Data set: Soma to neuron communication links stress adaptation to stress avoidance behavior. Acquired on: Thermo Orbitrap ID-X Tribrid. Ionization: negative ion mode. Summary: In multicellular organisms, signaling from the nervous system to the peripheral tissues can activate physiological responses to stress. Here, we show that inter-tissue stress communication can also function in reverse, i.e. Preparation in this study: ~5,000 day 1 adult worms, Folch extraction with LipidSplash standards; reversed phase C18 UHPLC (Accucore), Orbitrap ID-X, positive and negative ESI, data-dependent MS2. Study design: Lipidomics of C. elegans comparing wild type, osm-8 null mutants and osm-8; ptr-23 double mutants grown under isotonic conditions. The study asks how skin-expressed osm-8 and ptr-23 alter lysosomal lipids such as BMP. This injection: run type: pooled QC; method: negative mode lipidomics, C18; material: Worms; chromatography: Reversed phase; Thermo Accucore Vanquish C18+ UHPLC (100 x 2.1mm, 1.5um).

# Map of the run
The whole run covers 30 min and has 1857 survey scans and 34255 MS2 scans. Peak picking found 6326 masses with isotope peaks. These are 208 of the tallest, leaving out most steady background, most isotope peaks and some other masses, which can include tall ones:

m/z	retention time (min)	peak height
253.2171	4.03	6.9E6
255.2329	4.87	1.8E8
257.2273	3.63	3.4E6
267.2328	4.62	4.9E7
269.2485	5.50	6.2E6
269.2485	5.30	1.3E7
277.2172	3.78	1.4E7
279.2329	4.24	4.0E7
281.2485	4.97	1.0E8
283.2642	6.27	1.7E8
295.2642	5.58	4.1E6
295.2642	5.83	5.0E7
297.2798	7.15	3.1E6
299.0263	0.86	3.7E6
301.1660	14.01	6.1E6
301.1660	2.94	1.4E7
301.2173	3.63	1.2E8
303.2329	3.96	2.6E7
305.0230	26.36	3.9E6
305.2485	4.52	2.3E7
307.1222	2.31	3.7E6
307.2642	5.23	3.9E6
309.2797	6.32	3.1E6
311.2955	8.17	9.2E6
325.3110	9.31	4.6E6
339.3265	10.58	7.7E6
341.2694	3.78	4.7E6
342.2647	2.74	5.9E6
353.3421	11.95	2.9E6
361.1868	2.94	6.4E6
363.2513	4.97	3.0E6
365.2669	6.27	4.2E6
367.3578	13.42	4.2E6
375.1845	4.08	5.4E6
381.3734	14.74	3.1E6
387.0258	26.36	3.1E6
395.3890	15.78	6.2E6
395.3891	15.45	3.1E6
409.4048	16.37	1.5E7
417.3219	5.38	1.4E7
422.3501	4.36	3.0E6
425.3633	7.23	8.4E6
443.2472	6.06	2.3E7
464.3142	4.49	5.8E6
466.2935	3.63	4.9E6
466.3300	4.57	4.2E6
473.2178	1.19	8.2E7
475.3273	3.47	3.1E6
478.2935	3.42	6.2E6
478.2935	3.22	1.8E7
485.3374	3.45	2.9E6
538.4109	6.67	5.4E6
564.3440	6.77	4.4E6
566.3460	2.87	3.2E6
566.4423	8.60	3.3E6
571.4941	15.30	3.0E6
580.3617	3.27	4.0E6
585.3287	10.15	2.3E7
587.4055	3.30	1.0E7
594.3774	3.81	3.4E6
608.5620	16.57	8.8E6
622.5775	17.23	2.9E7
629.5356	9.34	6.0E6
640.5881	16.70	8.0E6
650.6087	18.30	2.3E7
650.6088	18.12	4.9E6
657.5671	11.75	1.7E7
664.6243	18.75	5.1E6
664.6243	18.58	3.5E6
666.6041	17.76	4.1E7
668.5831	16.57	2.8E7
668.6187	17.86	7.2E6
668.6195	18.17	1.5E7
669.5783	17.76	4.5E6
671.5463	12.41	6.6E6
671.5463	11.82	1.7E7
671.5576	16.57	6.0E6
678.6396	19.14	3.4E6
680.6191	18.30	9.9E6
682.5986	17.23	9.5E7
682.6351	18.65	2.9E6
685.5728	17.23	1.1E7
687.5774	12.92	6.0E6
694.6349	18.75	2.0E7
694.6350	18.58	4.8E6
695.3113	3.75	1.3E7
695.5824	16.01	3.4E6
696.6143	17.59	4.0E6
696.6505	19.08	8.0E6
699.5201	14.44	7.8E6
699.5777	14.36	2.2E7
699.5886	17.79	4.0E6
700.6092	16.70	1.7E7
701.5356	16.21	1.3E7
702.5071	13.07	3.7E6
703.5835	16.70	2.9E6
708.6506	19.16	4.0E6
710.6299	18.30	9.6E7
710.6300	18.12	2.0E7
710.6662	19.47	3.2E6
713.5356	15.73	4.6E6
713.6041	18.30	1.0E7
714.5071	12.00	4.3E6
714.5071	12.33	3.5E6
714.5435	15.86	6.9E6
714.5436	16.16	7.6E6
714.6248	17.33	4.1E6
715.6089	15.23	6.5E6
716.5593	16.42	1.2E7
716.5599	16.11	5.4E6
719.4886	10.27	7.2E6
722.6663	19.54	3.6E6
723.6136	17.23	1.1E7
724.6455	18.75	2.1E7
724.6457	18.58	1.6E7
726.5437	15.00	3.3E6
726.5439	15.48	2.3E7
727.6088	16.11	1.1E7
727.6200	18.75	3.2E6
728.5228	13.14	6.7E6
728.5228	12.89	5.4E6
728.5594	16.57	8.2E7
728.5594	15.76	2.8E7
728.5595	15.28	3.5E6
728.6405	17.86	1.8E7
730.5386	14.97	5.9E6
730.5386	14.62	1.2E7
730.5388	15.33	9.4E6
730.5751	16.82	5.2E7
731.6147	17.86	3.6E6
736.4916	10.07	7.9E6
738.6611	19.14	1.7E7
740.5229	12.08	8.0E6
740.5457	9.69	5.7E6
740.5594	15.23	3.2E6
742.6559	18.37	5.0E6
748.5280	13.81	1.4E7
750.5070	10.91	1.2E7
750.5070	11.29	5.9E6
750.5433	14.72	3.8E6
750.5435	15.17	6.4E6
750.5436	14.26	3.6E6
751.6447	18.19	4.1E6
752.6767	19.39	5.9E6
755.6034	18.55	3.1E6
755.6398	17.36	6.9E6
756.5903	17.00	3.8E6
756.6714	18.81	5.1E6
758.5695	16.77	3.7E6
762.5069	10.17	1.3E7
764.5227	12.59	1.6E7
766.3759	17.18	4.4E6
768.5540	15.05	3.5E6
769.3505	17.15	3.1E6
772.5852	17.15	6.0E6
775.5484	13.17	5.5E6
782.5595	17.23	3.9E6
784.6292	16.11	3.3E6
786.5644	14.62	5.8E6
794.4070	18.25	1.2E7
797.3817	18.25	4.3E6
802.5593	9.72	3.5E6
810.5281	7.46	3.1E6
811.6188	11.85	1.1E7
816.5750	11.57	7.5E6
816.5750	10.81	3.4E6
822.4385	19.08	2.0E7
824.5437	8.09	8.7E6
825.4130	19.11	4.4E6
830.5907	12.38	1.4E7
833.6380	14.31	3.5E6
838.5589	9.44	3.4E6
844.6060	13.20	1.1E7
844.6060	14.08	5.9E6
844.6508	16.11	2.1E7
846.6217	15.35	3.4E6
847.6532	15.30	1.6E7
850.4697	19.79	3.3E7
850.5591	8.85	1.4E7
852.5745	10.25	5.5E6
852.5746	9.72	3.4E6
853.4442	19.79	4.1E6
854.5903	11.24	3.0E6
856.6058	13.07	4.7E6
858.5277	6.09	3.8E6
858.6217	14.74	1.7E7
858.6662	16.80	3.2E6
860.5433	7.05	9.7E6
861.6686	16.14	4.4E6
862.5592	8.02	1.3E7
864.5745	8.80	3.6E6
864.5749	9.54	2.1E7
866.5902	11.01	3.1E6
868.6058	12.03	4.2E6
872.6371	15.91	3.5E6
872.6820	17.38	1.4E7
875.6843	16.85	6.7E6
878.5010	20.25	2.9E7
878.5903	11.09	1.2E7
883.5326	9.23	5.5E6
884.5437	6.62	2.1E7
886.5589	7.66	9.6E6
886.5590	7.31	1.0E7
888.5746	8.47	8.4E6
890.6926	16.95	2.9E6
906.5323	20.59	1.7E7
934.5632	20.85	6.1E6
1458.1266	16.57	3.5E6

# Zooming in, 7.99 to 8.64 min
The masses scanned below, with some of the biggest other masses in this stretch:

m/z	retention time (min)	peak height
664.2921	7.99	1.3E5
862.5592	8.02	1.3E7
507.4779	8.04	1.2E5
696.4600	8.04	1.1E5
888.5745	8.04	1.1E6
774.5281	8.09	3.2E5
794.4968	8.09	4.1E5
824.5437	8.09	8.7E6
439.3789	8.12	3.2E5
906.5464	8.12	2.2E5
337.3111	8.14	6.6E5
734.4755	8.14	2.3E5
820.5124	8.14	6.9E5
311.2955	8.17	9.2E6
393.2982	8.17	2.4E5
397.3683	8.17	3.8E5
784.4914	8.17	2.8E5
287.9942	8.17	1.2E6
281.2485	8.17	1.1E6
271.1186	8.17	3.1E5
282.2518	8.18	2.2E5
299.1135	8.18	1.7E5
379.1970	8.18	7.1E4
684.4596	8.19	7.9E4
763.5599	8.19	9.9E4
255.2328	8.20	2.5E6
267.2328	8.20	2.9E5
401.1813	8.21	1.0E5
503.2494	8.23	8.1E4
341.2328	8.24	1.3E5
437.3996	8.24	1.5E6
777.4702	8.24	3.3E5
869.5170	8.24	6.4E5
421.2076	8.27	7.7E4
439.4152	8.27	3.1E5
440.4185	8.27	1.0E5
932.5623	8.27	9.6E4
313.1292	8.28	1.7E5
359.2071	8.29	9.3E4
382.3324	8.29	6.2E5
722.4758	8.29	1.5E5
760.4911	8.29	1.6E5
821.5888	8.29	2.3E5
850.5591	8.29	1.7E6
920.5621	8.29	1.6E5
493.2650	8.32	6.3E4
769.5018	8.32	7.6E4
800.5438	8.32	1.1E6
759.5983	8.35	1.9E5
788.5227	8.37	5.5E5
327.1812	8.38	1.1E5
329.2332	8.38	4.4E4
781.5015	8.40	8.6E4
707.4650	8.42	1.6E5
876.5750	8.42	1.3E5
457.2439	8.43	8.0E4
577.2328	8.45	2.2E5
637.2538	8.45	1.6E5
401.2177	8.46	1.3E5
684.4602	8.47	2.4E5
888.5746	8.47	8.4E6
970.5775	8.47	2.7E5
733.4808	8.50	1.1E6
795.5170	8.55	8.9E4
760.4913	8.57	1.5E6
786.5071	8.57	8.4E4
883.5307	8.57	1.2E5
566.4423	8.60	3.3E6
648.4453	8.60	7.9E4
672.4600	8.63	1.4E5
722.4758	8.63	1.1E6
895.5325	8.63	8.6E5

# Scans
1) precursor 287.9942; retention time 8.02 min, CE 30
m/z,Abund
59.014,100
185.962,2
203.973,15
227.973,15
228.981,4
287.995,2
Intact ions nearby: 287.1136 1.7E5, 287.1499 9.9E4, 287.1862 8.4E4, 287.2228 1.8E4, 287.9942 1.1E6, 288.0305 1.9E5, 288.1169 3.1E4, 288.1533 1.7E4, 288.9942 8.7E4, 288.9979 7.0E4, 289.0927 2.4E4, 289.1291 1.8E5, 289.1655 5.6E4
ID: Mass differences fit C2H4O2 to 227.973. Ranked ion formulas (unconfirmed): C8H8N3O5P2-, score 0.61; C6H11NO8PS-, score 0.17. If right, neutral C8H9N3O5P2, [M-H]-. Under C8H8N3O5P2-: peaks explained: 227.973 C6H4N3O3P2-, 203.973 C4H4N3O3P2-, 59.014 C2H3O2-.

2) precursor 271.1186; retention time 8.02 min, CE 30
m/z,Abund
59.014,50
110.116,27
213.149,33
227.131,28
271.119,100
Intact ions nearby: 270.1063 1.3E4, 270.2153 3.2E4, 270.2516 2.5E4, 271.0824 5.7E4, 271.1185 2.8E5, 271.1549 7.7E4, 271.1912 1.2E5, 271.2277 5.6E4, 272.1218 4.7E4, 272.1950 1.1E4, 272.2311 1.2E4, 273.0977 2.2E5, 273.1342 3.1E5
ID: The ion is C13H19O6-. A better scan would help confirm this. The spectrum may be mixed.

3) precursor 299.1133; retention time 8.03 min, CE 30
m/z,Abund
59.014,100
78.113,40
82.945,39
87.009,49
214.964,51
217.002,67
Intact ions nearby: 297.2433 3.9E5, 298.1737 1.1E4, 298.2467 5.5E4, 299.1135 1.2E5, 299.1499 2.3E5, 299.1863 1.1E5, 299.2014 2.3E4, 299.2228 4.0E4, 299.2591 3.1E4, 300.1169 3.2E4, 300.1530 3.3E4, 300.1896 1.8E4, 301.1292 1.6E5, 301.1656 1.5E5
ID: Tentative composition C14H19O7-. A better scan would help confirm this. The spectrum may be mixed.

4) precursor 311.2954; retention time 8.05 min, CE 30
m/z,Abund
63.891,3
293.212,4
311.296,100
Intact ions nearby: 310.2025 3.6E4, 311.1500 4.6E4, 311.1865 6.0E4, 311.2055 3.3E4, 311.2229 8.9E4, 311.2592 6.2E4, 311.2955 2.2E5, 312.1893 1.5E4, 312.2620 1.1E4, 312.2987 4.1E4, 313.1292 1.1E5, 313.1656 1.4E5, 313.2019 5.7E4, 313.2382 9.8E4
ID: The ion is C20H39O2-. A better scan would help confirm this. The spectrum may be mixed.

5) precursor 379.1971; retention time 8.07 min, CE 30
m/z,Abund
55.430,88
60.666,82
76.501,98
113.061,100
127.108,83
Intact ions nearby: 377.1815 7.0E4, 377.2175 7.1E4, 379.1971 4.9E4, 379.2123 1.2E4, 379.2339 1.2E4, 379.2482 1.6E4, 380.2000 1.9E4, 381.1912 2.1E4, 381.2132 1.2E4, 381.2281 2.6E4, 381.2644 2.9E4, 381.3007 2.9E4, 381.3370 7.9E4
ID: Tentative composition C17H31O9-. A better scan would help confirm this. Some main peaks are unassigned, so the spectrum may be mixed.

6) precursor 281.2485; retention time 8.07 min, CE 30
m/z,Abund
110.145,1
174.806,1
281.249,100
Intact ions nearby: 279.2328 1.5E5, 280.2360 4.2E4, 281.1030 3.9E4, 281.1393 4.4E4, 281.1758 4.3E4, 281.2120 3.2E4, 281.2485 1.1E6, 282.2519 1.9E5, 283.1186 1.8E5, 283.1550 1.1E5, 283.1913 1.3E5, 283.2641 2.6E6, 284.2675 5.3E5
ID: The ion is C18H33O2-. A better scan would help confirm this.

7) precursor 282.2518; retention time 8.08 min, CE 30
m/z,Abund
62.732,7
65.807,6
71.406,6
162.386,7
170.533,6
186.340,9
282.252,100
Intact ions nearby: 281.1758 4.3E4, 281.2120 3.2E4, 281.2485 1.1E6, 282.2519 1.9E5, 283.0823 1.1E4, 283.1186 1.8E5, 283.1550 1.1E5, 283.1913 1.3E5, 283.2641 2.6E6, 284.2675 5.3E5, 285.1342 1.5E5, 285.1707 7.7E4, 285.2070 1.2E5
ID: Tentative composition C18H33O2-. The selected precursor is its M+1 isotope peak.

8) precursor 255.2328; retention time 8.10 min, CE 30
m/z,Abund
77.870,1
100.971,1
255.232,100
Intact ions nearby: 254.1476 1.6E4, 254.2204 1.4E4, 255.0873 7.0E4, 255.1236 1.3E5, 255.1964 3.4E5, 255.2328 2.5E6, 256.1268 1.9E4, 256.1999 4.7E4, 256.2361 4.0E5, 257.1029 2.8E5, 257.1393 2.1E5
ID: Tentative composition C16H31O2-. A better scan would help confirm this.

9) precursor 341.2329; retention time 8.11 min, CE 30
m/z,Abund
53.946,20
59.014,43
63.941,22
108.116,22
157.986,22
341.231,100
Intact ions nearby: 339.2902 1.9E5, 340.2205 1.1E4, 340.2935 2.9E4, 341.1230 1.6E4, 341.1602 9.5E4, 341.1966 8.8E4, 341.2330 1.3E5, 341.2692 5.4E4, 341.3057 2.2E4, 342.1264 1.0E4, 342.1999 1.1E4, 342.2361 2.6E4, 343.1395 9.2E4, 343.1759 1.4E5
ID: Tentative composition C19H33O5-. The spectrum may be mixed.

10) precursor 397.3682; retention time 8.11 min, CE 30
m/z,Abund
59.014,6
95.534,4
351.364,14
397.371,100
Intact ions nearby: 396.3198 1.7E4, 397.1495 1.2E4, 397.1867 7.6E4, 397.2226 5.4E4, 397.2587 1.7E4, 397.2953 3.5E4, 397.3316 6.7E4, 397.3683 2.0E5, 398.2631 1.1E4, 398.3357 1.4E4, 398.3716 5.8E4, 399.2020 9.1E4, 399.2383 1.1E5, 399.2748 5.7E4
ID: The ion is C25H49O3-. The spectrum may be mixed.

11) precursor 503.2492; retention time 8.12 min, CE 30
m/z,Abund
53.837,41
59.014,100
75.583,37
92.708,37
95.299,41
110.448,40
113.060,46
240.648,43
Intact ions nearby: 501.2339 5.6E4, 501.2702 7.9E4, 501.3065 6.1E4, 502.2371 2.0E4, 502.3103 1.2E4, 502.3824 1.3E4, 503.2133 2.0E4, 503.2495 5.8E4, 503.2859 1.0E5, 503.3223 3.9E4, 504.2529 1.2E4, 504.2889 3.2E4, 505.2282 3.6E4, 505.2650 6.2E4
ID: Tentative composition C24H39O11-. This ion alone may not settle the call. Some main peaks are unassigned, so the spectrum may be mixed. The spectrum may be mixed.

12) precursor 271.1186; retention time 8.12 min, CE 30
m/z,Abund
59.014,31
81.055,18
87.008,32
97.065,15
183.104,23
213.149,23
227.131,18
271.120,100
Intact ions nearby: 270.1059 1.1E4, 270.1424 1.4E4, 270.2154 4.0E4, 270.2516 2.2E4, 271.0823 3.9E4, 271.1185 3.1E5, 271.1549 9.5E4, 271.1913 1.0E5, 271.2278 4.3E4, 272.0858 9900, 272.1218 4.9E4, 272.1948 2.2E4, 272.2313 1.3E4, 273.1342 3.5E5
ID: Tentative composition C13H19O6-. A better scan would help confirm this.

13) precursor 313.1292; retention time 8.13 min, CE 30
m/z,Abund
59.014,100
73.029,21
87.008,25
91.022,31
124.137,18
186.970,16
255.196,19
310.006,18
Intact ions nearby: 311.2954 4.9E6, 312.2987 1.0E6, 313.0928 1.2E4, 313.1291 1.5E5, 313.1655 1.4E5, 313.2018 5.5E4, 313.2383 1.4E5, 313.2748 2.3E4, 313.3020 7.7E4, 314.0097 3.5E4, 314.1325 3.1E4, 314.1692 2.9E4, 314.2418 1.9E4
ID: Tentative composition C15H21O7-. A better scan would help confirm this. The spectrum may be mixed.
Peaks:
- 59.014 C2H3O2-
- 73.029 C3H5O2-
- 87.008 C3H3O3-

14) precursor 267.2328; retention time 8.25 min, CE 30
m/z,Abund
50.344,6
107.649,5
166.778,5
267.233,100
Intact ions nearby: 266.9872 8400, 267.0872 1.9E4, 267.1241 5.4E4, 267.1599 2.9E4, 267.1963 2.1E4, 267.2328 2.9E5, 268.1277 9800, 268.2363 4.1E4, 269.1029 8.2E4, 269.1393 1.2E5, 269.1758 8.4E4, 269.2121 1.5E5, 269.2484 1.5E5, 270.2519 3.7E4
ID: Tentative composition C17H31O2-. This ion alone may not settle the call.

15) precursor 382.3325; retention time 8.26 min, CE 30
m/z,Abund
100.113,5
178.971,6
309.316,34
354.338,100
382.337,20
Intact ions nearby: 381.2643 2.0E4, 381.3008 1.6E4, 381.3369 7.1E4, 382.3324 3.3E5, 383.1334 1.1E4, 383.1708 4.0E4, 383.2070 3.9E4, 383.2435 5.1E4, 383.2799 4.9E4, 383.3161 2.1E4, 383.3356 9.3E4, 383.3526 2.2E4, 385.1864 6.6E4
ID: Tentative composition C23H44NO3-.
Peaks:
- 100.113 C6H14N-
- 309.316 C21H41O-
- 354.338 C22H44NO2-

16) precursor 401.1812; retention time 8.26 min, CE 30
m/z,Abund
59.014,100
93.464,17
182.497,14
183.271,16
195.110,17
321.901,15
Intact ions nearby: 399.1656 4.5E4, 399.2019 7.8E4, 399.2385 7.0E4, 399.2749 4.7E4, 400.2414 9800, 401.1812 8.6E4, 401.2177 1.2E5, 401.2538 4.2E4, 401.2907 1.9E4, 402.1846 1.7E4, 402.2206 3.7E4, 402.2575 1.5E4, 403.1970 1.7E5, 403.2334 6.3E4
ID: Tentative composition C19H29O9-. The spectrum may be mixed.
Peaks:
- 59.014 C2H3O2-

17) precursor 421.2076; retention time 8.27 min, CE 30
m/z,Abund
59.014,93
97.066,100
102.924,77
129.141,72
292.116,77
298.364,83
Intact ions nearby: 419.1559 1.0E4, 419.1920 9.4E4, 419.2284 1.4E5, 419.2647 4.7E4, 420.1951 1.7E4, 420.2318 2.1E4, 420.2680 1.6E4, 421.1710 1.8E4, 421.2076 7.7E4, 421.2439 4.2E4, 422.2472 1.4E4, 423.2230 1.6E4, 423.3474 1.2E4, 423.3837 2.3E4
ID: Tentative composition C19H33O10-. A better scan would help confirm this.
Peaks:
- 59.014 C2H3O2-
- 97.066 C6H9O-

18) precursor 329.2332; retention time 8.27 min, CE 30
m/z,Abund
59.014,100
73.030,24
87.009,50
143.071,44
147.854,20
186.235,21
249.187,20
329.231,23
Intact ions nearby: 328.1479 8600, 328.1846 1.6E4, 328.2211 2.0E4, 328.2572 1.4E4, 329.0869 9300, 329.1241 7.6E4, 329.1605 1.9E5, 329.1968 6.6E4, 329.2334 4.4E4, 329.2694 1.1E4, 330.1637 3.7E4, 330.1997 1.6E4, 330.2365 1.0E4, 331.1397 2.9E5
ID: Tentative composition C18H33O5-. The spectrum may be mixed.
Peaks:
- 59.014 C2H3O2-
- 73.030 C3H5O2-
- 87.009 C3H3O3-
- 143.071 C7H11O3-
- 249.187 C16H25O2-
- 329.231 C18H33O5- (precursor)

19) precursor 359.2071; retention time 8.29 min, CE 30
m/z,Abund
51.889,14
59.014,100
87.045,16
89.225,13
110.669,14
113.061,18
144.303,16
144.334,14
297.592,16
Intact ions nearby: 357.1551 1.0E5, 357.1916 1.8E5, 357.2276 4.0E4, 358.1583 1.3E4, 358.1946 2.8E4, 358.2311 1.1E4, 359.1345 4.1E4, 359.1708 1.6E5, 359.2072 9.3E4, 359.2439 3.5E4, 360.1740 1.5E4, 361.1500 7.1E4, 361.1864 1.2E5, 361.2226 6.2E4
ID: Tentative composition C18H31O7-. The spectrum may be mixed.
Peaks:
- 59.014 C2H3O2-
- 87.045 C4H7O2-
- 113.061 C6H9O2-

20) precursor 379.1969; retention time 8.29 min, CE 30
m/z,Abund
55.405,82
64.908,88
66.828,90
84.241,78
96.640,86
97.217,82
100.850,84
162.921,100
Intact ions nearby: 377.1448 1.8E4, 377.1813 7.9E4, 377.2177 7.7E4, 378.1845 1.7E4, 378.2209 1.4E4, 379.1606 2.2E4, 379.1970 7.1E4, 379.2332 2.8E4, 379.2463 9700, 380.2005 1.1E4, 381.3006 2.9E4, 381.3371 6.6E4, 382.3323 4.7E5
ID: Tentative composition C17H31O9-. A better scan would help confirm this. Some main peaks are unassigned, so the spectrum may be mixed.

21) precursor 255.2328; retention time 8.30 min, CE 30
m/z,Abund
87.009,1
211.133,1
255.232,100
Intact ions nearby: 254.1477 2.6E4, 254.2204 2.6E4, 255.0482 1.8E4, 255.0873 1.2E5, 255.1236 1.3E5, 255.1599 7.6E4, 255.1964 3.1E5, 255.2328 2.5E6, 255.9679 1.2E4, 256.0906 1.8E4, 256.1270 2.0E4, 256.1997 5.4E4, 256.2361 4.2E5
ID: Tentative composition C16H31O2-. A better scan would help confirm this.

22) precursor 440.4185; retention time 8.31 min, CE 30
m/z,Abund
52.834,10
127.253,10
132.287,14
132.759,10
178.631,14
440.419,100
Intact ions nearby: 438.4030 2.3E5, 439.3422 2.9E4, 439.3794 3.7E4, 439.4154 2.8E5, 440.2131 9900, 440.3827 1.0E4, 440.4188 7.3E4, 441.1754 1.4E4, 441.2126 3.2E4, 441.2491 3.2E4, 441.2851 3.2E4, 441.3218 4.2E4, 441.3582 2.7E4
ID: Tentative composition C28H55O3-. The selected precursor is its M+1 isotope peak.

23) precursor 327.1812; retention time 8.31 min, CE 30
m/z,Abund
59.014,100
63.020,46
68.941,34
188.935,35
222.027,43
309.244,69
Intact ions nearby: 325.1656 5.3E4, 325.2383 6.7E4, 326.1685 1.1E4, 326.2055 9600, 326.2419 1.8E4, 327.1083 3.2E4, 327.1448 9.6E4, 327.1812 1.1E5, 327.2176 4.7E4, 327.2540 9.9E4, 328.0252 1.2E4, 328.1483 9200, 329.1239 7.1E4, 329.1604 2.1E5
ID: Tentative composition C17H27O6-. A better scan would help confirm this. The spectrum may be mixed.

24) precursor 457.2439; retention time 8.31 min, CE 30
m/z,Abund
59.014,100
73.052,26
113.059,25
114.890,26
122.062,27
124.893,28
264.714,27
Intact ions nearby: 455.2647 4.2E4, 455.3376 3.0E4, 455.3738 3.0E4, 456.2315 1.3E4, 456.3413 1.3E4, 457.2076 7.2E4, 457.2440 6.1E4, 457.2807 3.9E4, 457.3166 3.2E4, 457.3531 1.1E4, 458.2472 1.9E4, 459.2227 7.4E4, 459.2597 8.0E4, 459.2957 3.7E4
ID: Tentative composition C23H37O9-. A better scan would help confirm this. Some main peaks are unassigned, so the spectrum may be mixed. The spectrum may be mixed.

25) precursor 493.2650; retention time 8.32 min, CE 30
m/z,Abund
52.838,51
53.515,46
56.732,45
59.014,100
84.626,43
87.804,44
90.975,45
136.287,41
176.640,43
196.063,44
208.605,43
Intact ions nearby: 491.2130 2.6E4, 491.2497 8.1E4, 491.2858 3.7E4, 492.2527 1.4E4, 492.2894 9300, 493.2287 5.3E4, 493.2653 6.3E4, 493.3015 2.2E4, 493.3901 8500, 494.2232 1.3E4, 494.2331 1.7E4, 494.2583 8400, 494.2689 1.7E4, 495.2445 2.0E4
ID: Tentative composition C23H41O11-. This ion alone may not settle the call. Some main peaks are unassigned, so the spectrum may be mixed. The spectrum may be mixed.

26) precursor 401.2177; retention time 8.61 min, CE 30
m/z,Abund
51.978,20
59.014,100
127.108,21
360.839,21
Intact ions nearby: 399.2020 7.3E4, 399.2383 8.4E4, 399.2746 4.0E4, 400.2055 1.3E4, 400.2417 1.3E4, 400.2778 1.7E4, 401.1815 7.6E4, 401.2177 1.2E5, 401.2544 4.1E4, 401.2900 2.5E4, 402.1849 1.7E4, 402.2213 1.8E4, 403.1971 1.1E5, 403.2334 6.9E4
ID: The ion is C20H33O8-.
Peaks:
- 59.014 C2H3O2-

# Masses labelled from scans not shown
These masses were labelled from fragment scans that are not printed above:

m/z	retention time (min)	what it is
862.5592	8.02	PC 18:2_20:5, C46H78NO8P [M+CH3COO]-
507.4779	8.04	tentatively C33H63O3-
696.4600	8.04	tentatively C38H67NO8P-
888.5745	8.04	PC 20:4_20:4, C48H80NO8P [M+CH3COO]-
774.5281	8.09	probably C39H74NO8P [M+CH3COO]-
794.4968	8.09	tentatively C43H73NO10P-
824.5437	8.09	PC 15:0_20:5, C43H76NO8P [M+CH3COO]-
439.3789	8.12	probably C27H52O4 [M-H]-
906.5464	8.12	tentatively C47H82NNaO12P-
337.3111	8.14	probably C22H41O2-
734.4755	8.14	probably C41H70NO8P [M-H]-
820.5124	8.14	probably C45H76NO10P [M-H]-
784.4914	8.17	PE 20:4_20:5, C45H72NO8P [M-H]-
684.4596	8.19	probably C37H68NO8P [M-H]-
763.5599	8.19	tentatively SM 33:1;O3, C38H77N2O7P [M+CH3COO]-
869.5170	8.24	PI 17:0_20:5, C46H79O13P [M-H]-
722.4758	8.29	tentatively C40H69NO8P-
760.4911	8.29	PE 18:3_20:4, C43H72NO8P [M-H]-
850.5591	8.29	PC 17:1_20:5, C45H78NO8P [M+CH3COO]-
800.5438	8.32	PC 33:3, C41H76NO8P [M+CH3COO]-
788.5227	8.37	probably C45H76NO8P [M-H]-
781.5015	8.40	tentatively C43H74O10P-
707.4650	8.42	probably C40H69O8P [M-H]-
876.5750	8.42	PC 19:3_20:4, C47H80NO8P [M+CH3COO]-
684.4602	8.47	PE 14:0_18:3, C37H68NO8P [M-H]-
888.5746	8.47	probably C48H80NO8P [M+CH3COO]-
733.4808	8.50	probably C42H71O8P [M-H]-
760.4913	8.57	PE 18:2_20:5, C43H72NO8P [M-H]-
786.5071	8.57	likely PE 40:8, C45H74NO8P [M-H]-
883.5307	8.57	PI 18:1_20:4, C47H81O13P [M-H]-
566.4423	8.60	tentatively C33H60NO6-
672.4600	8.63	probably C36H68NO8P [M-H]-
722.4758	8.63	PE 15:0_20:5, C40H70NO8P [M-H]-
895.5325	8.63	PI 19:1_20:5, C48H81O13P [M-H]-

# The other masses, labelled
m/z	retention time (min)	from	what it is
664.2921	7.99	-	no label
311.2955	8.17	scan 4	probably C20H39O2- (the spectrum may be mixed)
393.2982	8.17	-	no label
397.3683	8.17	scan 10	probably C25H49O3- (the spectrum may be mixed)
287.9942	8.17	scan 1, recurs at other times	no label (perhaps background, or a peak's tail)
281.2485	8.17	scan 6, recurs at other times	probably C18H33O2- (perhaps background, or a peak's tail)
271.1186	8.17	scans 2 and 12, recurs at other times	probably C13H19O6- (the spectrum may be mixed) (perhaps background, or a peak's tail)
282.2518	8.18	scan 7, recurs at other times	perhaps an isotope peak of C18H33O2- (perhaps background, or a peak's tail)
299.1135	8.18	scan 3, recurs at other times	tentatively C14H19O7- (the spectrum may be mixed) (perhaps background, or a peak's tail)
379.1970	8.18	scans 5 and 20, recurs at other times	tentatively C17H31O9- (the spectrum may be mixed) (perhaps background, or a peak's tail)
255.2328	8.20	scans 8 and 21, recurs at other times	tentatively C16H31O2- (perhaps background, or a peak's tail)
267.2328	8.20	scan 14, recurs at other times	tentatively C17H31O2- (perhaps background, or a peak's tail)
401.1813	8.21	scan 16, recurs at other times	tentatively C19H29O9- (the spectrum may be mixed) (perhaps background, or a peak's tail)
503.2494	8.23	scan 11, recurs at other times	tentatively C24H39O11- (the spectrum may be mixed) (perhaps background, or a peak's tail)
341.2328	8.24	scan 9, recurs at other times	tentatively C19H33O5- (the spectrum may be mixed) (perhaps background, or a peak's tail)
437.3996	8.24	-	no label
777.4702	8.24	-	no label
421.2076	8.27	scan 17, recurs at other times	tentatively C19H33O10- (perhaps background, or a peak's tail)
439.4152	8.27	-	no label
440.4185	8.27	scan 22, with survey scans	probably an isotope peak of 439.4152
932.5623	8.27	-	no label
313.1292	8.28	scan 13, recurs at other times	tentatively C15H21O7- (the spectrum may be mixed) (perhaps background, or a peak's tail)
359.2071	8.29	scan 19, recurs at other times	tentatively C18H31O7- (the spectrum may be mixed) (perhaps background, or a peak's tail)
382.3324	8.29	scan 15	tentatively C23H44NO3-
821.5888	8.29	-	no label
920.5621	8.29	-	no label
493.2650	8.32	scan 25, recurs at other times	tentatively C23H41O11- (the spectrum may be mixed) (perhaps background, or a peak's tail)
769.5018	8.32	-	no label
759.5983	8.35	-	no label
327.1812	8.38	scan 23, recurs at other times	tentatively C17H27O6- (the spectrum may be mixed) (perhaps background, or a peak's tail)
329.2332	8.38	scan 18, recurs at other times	tentatively C18H33O5- (the spectrum may be mixed) (perhaps background, or a peak's tail)
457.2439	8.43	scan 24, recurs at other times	tentatively C23H37O9- (the spectrum may be mixed) (perhaps background, or a peak's tail)
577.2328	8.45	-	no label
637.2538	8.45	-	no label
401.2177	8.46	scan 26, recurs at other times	C20H33O8- (perhaps background, or a peak's tail)
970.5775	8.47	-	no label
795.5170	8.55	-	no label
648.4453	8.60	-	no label